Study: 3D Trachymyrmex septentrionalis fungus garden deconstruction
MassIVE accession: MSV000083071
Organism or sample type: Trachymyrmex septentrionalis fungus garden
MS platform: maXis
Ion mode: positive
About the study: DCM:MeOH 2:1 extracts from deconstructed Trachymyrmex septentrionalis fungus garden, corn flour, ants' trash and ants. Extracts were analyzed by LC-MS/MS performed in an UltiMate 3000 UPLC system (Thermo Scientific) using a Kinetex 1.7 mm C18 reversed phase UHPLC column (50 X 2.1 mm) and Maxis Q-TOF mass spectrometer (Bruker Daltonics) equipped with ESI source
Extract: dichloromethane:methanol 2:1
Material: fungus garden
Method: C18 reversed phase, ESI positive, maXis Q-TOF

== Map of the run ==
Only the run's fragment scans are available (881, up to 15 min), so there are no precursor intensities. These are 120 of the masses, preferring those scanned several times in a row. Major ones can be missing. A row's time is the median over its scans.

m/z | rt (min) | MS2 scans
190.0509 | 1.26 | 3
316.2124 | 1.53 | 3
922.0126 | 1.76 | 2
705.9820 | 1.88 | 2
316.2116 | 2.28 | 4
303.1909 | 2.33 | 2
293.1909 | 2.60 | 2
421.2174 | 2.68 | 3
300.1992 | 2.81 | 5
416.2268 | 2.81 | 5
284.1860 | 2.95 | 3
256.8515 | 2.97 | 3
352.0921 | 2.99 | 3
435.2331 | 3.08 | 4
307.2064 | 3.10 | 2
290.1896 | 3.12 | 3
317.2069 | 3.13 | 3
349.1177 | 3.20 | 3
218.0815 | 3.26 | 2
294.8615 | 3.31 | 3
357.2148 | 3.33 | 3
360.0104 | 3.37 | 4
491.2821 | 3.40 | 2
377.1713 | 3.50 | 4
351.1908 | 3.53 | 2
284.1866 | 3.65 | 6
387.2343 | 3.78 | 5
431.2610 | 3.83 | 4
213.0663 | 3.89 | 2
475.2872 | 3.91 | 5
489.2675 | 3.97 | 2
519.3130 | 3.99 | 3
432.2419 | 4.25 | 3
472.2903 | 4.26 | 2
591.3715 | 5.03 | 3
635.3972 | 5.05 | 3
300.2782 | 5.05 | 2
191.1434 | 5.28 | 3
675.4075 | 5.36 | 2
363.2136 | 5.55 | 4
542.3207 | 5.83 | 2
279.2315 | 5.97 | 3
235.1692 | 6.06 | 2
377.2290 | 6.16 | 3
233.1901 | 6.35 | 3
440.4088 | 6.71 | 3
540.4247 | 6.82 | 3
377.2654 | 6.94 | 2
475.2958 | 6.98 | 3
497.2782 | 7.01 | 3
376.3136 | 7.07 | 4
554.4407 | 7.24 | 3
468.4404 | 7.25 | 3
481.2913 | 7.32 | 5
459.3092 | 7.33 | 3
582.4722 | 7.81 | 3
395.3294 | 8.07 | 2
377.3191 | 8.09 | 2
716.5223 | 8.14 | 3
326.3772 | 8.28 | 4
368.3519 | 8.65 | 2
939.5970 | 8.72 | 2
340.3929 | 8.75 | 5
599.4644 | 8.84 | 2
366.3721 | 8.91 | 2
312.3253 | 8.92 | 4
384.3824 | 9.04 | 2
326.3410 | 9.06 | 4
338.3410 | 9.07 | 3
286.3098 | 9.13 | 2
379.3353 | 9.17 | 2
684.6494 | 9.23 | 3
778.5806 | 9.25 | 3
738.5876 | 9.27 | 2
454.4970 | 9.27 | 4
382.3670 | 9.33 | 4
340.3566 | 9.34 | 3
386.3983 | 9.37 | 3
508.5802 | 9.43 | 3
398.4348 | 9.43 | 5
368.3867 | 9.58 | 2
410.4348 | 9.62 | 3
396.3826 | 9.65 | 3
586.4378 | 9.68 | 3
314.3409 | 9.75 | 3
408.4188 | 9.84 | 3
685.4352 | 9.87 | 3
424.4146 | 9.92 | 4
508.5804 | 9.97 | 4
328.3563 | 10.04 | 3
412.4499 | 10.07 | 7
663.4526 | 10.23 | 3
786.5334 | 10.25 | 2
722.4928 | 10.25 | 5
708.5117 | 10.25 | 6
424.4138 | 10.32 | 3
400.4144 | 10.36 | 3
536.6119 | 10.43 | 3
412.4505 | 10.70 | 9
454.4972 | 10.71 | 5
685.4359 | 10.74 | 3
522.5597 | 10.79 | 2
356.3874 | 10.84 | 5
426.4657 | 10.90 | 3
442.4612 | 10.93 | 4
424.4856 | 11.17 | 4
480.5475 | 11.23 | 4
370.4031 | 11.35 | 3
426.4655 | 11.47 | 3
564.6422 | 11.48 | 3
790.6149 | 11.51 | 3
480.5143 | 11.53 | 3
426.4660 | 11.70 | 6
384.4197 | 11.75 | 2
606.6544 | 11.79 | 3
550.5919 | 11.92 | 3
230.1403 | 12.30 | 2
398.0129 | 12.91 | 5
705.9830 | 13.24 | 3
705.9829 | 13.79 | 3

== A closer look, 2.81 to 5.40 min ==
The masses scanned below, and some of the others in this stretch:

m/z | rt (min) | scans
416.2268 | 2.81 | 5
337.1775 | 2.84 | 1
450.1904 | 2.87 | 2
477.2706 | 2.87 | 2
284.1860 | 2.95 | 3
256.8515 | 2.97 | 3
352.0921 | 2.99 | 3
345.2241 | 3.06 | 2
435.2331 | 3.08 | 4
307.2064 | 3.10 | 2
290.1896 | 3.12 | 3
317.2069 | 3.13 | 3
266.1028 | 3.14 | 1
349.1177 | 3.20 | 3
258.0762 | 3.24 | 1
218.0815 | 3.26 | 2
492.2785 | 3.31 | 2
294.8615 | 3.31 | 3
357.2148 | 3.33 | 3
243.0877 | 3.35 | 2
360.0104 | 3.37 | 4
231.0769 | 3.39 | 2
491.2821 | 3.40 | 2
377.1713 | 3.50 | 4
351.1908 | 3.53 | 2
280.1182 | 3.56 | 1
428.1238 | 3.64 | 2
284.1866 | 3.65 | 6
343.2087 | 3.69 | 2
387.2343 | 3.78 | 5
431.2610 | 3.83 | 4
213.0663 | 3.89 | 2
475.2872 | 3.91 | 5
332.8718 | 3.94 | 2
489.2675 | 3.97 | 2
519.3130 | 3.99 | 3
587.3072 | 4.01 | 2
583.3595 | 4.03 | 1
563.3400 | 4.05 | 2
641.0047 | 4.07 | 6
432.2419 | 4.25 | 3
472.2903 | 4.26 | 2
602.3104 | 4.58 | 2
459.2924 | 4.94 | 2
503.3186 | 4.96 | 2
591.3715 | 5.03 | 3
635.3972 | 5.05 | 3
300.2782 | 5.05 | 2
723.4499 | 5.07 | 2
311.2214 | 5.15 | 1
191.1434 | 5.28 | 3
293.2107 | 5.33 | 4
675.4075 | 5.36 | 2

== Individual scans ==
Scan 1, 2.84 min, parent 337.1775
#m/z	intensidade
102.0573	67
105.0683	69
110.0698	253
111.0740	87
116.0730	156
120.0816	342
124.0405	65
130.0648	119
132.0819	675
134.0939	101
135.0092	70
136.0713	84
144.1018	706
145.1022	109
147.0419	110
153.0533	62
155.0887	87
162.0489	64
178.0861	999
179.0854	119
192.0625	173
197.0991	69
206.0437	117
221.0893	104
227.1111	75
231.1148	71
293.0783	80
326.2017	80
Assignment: Likely formula C17H24N2O5 ([M+H]+, ion C17H25N2O5+). This scan alone may not settle the call.
Peak formulas, by exact mass:
- m/z 120.0816 C8H10N+
- m/z 124.0405 C6H6NO2+
- m/z 130.0648 C9H8N+
- m/z 132.0819 C9H10N+
- m/z 144.1018 C7H14NO2+ (C10H11NO3 lost)
- m/z 178.0861 C10H12NO2+ (C7H13NO3 lost)
- m/z 179.0854 C14H11+
- m/z 231.1148 C13H15N2O2+ (C4H10O3 lost)
Ranked candidates for C17H24N2O5 [M+H]+:
- CC(C)CC(NC(=O)C(Cc1ccccc1)NCC(=O)O)C(=O)O (0.27)
- other (0.73)

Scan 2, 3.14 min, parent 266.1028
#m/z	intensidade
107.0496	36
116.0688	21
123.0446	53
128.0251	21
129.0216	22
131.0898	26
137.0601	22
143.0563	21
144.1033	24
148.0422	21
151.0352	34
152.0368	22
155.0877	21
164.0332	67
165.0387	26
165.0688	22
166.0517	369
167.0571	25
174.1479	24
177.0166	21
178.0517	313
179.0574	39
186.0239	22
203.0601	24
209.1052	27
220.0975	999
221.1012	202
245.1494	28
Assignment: Likely formula C13H15NO5 ([M+H]+, ion C13H16NO5+).
Peak formulas, by exact mass:
- m/z 123.0446 C7H7O2+ (C6H9NO3 lost)
- m/z 178.0517 C9H8NO3+ (C4H8O2 lost)
- m/z 220.0975 C12H14NO3+ (CH2O2 lost)
Ranked candidates for C13H15NO5 [M+H]+:
- CC(C)C(C(=O)O)N1Cc2c(O)cc(O)cc2C1=O (in silico) (0.13)
- Meyeroguilline A, O=C(O)CCCCN1Cc2c(O)cc(O)cc2C1=O (0.05)
- CCCC(C(=O)O)N1Cc2c(O)cc(O)cc2C1=O (in silico) (0.04)
- other (0.78)

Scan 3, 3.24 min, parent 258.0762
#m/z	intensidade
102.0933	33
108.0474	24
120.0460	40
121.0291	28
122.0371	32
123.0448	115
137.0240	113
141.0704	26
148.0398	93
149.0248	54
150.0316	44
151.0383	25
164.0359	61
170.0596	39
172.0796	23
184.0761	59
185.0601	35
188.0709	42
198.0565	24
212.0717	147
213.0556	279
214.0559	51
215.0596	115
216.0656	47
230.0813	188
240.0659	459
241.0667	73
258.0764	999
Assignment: Likely formula C14H11NO4 ([M+H]+, ion C14H12NO4+).
Peak formulas, by exact mass:
- m/z 121.0291 C7H5O2+ (C7H7NO2 lost)
- m/z 123.0448 C7H7O2+ (C7H5NO2 lost)
- m/z 137.0240 C7H5O3+ (C7H7NO lost)
- m/z 141.0704 C11H9+ (C3H3NO4 lost)
- m/z 148.0398 C8H6NO2+ (C6H6O2 lost)
- m/z 149.0248 C8H5O3+ (C6H7NO lost)
- m/z 164.0359 C8H6NO3+ (C6H6O lost)
- m/z 170.0596 C11H8NO+ (C3H4O3 lost)
- m/z 184.0761 C12H10NO+ (C2H2O3 lost)
- m/z 185.0601 C12H9O2+ (C2H3NO2 lost)
- m/z 188.0709 C11H10NO2+ (C3H2O2 lost)
- m/z 198.0565 C12H8NO2+ (C2H4O2 lost)
- m/z 212.0717 C13H10NO2+ (CH2O2 lost)
- m/z 213.0556 C13H9O3+ (CH3NO lost)
- m/z 215.0596 C12H9NO3+•
- m/z 230.0813 C13H12NO3+ (CO lost)
- m/z 240.0659 C14H10NO3+ (H2O lost)
- m/z 258.0764 C14H12NO4+ (precursor)
Ranked candidates for C14H11NO4 [M+H]+:
- Clitocybin A, O=C1c2cc(O)cc(O)c2CN1c1ccc(O)cc1 (0.15)
- other (0.85)

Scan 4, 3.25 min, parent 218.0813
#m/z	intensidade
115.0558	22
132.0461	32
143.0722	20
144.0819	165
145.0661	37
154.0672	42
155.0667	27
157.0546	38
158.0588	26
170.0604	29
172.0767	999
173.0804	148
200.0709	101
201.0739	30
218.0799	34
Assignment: Likely formula C12H11NO3 ([M+H]+, ion C12H12NO3+).
Peak formulas, by exact mass:
- m/z 144.0819 C10H10N+ (C2H2O3 lost)
- m/z 172.0767 C11H10NO+ (CH2O2 lost)
- m/z 200.0709 C12H10NO2+ (H2O lost)
- m/z 218.0799 C12H12NO3+ (precursor)

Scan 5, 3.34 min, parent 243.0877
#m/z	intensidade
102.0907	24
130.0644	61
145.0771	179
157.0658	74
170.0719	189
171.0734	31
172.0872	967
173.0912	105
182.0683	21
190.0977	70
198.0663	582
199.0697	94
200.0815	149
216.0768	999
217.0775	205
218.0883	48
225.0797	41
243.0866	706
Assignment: Neutral formula C12H10N4O2 ([M+H]+); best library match lumichrome, SMILES Cc1cc2nc3[nH]c(=O)[nH]c(=O)c3nc2cc1C.
Peak formulas, by exact mass:
- m/z 145.0771 C9H9N2+ (C3H2N2O2 lost)
- m/z 170.0719 C10H8N3+ (C2H3NO2 lost)
- m/z 172.0872 C10H10N3+ (C2HNO2 lost)
- m/z 198.0663 C11H8N3O+ (CH3NO lost)
- m/z 200.0815 C11H10N3O+ (HNCO lost)
- m/z 216.0768 C11H10N3O2+ (HCN lost)
- m/z 243.0866 C12H11N4O2+ (precursor)

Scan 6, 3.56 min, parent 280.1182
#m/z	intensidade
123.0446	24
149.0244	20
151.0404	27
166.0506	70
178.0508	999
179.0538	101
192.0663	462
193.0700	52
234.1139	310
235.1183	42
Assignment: Likely formula C14H17NO5 ([M+H]+, ion C14H18NO5+).
Peak formulas, by exact mass:
- m/z 166.0506 C8H8NO3+ (C6H10O2 lost)
- m/z 178.0508 C9H8NO3+ (C5H10O2 lost)
- m/z 192.0663 C10H10NO3+ (C4H8O2 lost)
- m/z 234.1139 C13H16NO3+ (CH2O2 lost)
Ranked candidates for C14H17NO5 [M+H]+:
- CC(C)CC(C(=O)O)N1Cc2c(O)cc(O)cc2C1=O (in silico) (0.22)
- other (0.78)

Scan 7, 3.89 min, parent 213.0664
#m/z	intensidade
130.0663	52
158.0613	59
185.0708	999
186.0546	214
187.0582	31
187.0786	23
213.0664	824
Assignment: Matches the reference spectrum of 2-Amino-3H-phenoxazin-3-one. Formula C12H8N2O2, ion [M+H]+, structure c1c2nc3ccccc3oc-2cc(=O)c1N.
Peak formulas, by exact mass:
- m/z 130.0663 C9H8N+ (C3HNO2 lost)
- m/z 158.0613 C10H8NO+ (C2HNO lost)
- m/z 185.0708 C11H9N2O+ (CO lost)
- m/z 186.0546 C11H8NO2+ (HCN lost)
- m/z 213.0664 C12H9N2O2+ (precursor)

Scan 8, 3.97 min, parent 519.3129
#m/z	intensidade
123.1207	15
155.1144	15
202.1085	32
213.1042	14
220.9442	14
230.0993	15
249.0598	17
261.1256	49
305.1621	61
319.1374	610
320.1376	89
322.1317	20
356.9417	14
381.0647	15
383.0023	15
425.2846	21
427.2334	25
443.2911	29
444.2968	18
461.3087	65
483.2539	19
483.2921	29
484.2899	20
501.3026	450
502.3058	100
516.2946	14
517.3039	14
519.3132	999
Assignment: Neutral losses: H2O to 501.3026. No confident formula. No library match.

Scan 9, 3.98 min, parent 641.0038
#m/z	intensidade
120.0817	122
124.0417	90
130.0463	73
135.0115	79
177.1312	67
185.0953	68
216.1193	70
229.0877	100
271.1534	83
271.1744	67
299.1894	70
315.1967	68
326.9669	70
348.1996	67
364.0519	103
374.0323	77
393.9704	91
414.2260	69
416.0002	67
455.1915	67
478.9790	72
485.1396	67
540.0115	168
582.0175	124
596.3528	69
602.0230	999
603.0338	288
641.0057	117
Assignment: Low-mass fragments fit 120.0817 C8H10N+. No confident formula. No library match.

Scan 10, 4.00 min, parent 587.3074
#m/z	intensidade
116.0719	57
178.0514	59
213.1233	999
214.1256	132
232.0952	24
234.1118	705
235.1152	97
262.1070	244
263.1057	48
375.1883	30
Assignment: Likely formula C30H42N4O8 ([M+H]+, ion C30H43N4O8+). Another ion of the same compound would help confirm this.
Peak formulas, by exact mass:
- m/z 116.0719 C5H10NO2+
- m/z 178.0514 C9H8NO3+
- m/z 213.1233 C10H17N2O3+

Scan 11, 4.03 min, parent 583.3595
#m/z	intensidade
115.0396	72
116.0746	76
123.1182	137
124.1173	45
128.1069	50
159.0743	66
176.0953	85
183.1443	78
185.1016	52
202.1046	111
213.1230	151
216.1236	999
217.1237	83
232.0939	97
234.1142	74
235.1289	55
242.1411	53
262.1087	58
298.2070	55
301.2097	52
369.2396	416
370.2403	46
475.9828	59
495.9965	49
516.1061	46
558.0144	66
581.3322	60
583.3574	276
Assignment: Low-mass fragments fit 123.1182 C9H15+, 115.0396 C5H7O3+. No confident formula. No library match.

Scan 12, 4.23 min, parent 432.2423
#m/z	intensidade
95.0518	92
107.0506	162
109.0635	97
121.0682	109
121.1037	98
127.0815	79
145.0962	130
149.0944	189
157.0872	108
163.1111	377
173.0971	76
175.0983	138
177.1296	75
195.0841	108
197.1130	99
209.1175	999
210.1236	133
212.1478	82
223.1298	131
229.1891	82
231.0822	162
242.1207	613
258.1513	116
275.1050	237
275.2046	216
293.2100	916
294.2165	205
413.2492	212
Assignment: Low-mass fragments fit 157.0872 C8H13O3+, 107.0506 C7H7O+. No confident formula. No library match.

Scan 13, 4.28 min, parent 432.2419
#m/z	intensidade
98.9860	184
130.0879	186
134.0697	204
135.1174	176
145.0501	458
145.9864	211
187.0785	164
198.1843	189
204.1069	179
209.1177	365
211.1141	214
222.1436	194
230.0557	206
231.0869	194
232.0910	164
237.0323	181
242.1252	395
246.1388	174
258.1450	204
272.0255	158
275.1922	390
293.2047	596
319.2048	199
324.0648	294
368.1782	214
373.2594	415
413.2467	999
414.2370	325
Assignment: Best ion formula, uncertain: C21H38NO6S+. The call may need more than this one scan.

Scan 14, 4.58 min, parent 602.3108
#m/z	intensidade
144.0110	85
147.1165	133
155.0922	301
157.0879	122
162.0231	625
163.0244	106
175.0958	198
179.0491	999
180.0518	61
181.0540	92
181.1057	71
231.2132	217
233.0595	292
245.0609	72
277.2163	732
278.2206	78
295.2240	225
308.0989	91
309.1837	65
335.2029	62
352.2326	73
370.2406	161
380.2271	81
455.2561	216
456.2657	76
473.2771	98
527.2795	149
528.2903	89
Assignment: Likely formula C28H47N3O9S ([M+H]+, ion C28H48N3O9S+).
Peak formulas, by exact mass:
- m/z 144.0110 C5H6NO2S+
- m/z 147.1165 C11H15+
- m/z 162.0231 C5H8NO3S+
- m/z 181.1057 C11H17S+
- m/z 277.2163 C18H29O2+
- m/z 295.2240 C13H31N2O5+
- m/z 308.0989 C11H18NO9+
- m/z 456.2657 C20H42NO8S+ (C8H6N2O lost)
- m/z 527.2795 C26H43N2O7S+ (C2H5NO2 lost)
- m/z 528.2903 C25H42N3O9+ (C3H6S lost)

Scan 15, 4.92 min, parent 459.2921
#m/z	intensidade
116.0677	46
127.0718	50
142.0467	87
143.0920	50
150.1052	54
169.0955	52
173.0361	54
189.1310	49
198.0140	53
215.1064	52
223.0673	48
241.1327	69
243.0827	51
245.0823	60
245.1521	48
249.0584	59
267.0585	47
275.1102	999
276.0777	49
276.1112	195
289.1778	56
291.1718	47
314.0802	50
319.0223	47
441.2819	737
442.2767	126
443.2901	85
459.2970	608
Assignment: Likely formula C22H44O8 ([M+Na]+, ion C22H44NaO8+). This scan alone may not settle the call.
Peak formulas, by exact mass:
- m/z 249.0584 C7H14NaO8+
- m/z 275.1102 C10H20NaO7+ (C12H24O lost)
- m/z 441.2819 C22H42NaO7+ (H2O lost)
- m/z 459.2970 C22H44NaO8+ (precursor)

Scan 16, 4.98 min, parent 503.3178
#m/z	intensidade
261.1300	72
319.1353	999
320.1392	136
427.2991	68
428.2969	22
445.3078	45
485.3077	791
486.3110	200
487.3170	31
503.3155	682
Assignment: Neutral losses: H2O to 485.3077. No confident formula. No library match.

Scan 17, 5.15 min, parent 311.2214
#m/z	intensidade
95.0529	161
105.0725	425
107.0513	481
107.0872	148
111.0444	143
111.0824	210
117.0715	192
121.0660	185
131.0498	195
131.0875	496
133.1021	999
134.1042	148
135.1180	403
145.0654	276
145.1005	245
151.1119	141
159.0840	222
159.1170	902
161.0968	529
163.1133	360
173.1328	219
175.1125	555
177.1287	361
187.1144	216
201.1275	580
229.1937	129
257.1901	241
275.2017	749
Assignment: The ion is C18H31O4+.
Peak formulas, by exact mass:
- m/z 111.0444 C6H7O2+
- m/z 121.0660 C8H9O+ (C10H22O3 lost)
- m/z 131.0498 C9H7O+
- m/z 133.1021 C10H13+ (C8H18O4 lost)
- m/z 135.1180 C10H15+ (C8H16O4 lost)
- m/z 145.0654 C10H9O+
- m/z 151.1119 C10H15O+ (C8H16O3 lost)
- m/z 159.1170 C12H15+
- m/z 161.0968 C11H13O+
- m/z 163.1133 C11H15O+ (C7H16O3 lost)
- m/z 177.1287 C12H17O+ (C6H14O3 lost)
- m/z 257.1901 C18H25O+ (3 H2O lost)
- m/z 275.2017 C18H27O2+ (2 H2O lost)

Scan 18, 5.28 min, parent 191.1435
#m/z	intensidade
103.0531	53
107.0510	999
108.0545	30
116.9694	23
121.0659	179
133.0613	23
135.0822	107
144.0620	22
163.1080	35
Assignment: Best ion formula, uncertain: C13H19O+. The call may need more than this one scan. Much of the strong signal is not assigned to this ion.

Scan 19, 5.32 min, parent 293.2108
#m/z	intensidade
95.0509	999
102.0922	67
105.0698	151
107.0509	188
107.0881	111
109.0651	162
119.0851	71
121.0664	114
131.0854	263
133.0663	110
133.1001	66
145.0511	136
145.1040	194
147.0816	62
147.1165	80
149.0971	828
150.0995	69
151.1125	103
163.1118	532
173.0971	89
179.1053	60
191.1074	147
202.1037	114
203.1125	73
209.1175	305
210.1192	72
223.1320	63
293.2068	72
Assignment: The ion is C18H29O3+.
Peak formulas, by exact mass:
- m/z 105.0698 C8H9+ (C10H20O3 lost)
- m/z 109.0651 C7H9O+ (C11H20O2 lost)
- m/z 119.0851 C9H11+ (C9H18O3 lost)
- m/z 131.0854 C10H11+ (C8H18O3 lost)
- m/z 133.0663 C9H9O+ (C9H20O2 lost)
- m/z 147.0816 C10H11O+ (C8H18O2 lost)
- m/z 147.1165 C11H15+ (C7H14O3 lost)
- m/z 149.0971 C10H13O+ (C8H16O2 lost)
- m/z 151.1125 C10H15O+ (C8H14O2 lost)
- m/z 163.1118 C11H15O+ (C7H14O2 lost)
- m/z 191.1074 C12H15O2+ (C6H14O lost)
- m/z 209.1175 C12H17O3+ (C6H12 lost)

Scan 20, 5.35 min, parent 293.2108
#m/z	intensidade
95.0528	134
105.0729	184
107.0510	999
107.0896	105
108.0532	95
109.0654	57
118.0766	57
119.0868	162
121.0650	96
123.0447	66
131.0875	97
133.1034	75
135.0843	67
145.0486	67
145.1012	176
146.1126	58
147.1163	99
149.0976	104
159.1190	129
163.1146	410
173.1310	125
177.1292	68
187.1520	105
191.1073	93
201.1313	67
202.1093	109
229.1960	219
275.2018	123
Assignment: The ion is C18H29O3+. This scan alone may not settle the call. Much of the strong signal is not assigned to this ion.

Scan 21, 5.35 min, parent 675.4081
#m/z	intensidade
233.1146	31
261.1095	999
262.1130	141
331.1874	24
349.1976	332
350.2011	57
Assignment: Best ion formula, uncertain: C36H60NaO10+.
Peak formulas, by exact mass:
- m/z 261.1095 C13H18NaO4+

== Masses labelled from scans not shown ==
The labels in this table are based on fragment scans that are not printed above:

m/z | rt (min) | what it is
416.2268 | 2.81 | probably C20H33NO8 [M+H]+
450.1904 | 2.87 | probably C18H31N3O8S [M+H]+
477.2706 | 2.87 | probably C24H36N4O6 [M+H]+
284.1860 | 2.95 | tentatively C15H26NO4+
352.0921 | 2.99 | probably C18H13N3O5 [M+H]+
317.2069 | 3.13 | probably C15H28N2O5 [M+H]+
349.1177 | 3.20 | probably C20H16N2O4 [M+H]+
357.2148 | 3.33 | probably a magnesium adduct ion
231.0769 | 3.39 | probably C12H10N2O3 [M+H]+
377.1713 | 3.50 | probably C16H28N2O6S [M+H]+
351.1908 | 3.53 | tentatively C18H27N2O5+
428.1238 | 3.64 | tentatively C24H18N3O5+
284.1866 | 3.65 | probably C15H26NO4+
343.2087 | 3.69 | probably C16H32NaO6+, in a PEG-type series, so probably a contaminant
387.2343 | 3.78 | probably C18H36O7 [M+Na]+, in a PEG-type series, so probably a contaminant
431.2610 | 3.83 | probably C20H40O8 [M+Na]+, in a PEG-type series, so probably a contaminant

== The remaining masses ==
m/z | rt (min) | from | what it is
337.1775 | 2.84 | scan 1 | probably C17H24N2O5 [M+H]+
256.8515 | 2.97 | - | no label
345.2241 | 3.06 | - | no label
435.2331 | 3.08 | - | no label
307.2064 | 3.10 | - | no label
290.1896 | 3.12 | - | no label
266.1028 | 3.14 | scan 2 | probably C13H15NO5 [M+H]+
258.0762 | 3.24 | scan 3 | probably C14H11NO4 [M+H]+
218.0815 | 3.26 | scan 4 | probably C12H11NO3 [M+H]+
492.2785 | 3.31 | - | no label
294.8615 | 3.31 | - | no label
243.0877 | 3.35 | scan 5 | putatively lumichrome, C12H10N4O2 [M+H]+
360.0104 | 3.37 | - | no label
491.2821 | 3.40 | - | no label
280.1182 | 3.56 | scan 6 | probably C14H17NO5 [M+H]+
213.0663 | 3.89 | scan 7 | putatively 2-Amino-3H-phenoxazin-3-one, C12H8N2O2 [M+H]+
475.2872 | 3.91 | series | probably a PEG-type polymer or detergent, in a series 44.026 Da apart in neutral mass
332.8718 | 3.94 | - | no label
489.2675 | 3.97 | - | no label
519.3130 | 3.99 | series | probably a PEG-type polymer or detergent, in a series 44.026 Da apart in neutral mass
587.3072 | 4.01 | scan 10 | probably C30H42N4O8 [M+H]+
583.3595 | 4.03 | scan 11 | no label
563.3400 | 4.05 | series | probably a PEG-type polymer or detergent, in a series 44.026 Da apart in neutral mass
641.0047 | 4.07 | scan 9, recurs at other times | no label (perhaps background, or a peak's tail)
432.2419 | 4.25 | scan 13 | tentatively C21H38NO6S+
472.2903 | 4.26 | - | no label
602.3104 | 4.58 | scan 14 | probably C28H47N3O9S [M+H]+
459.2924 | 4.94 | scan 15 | probably C22H44O8 [M+Na]+, in a PEG-type series, so probably a contaminant
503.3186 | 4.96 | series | probably a PEG-type polymer or detergent, in a series 44.026 Da apart in neutral mass
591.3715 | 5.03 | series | probably a PEG-type polymer or detergent, in a series 44.026 Da apart in neutral mass
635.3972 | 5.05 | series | probably a PEG-type polymer or detergent, in a series 44.026 Da apart in neutral mass
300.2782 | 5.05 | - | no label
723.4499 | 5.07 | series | probably a PEG-type polymer or detergent, in a series 44.026 Da apart in neutral mass
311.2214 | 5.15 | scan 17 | C18H31O4+
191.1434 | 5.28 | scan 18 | tentatively C13H19O+ (the spectrum may be mixed)
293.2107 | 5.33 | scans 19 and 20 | C18H29O3+
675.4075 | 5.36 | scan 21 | tentatively C36H60NaO10+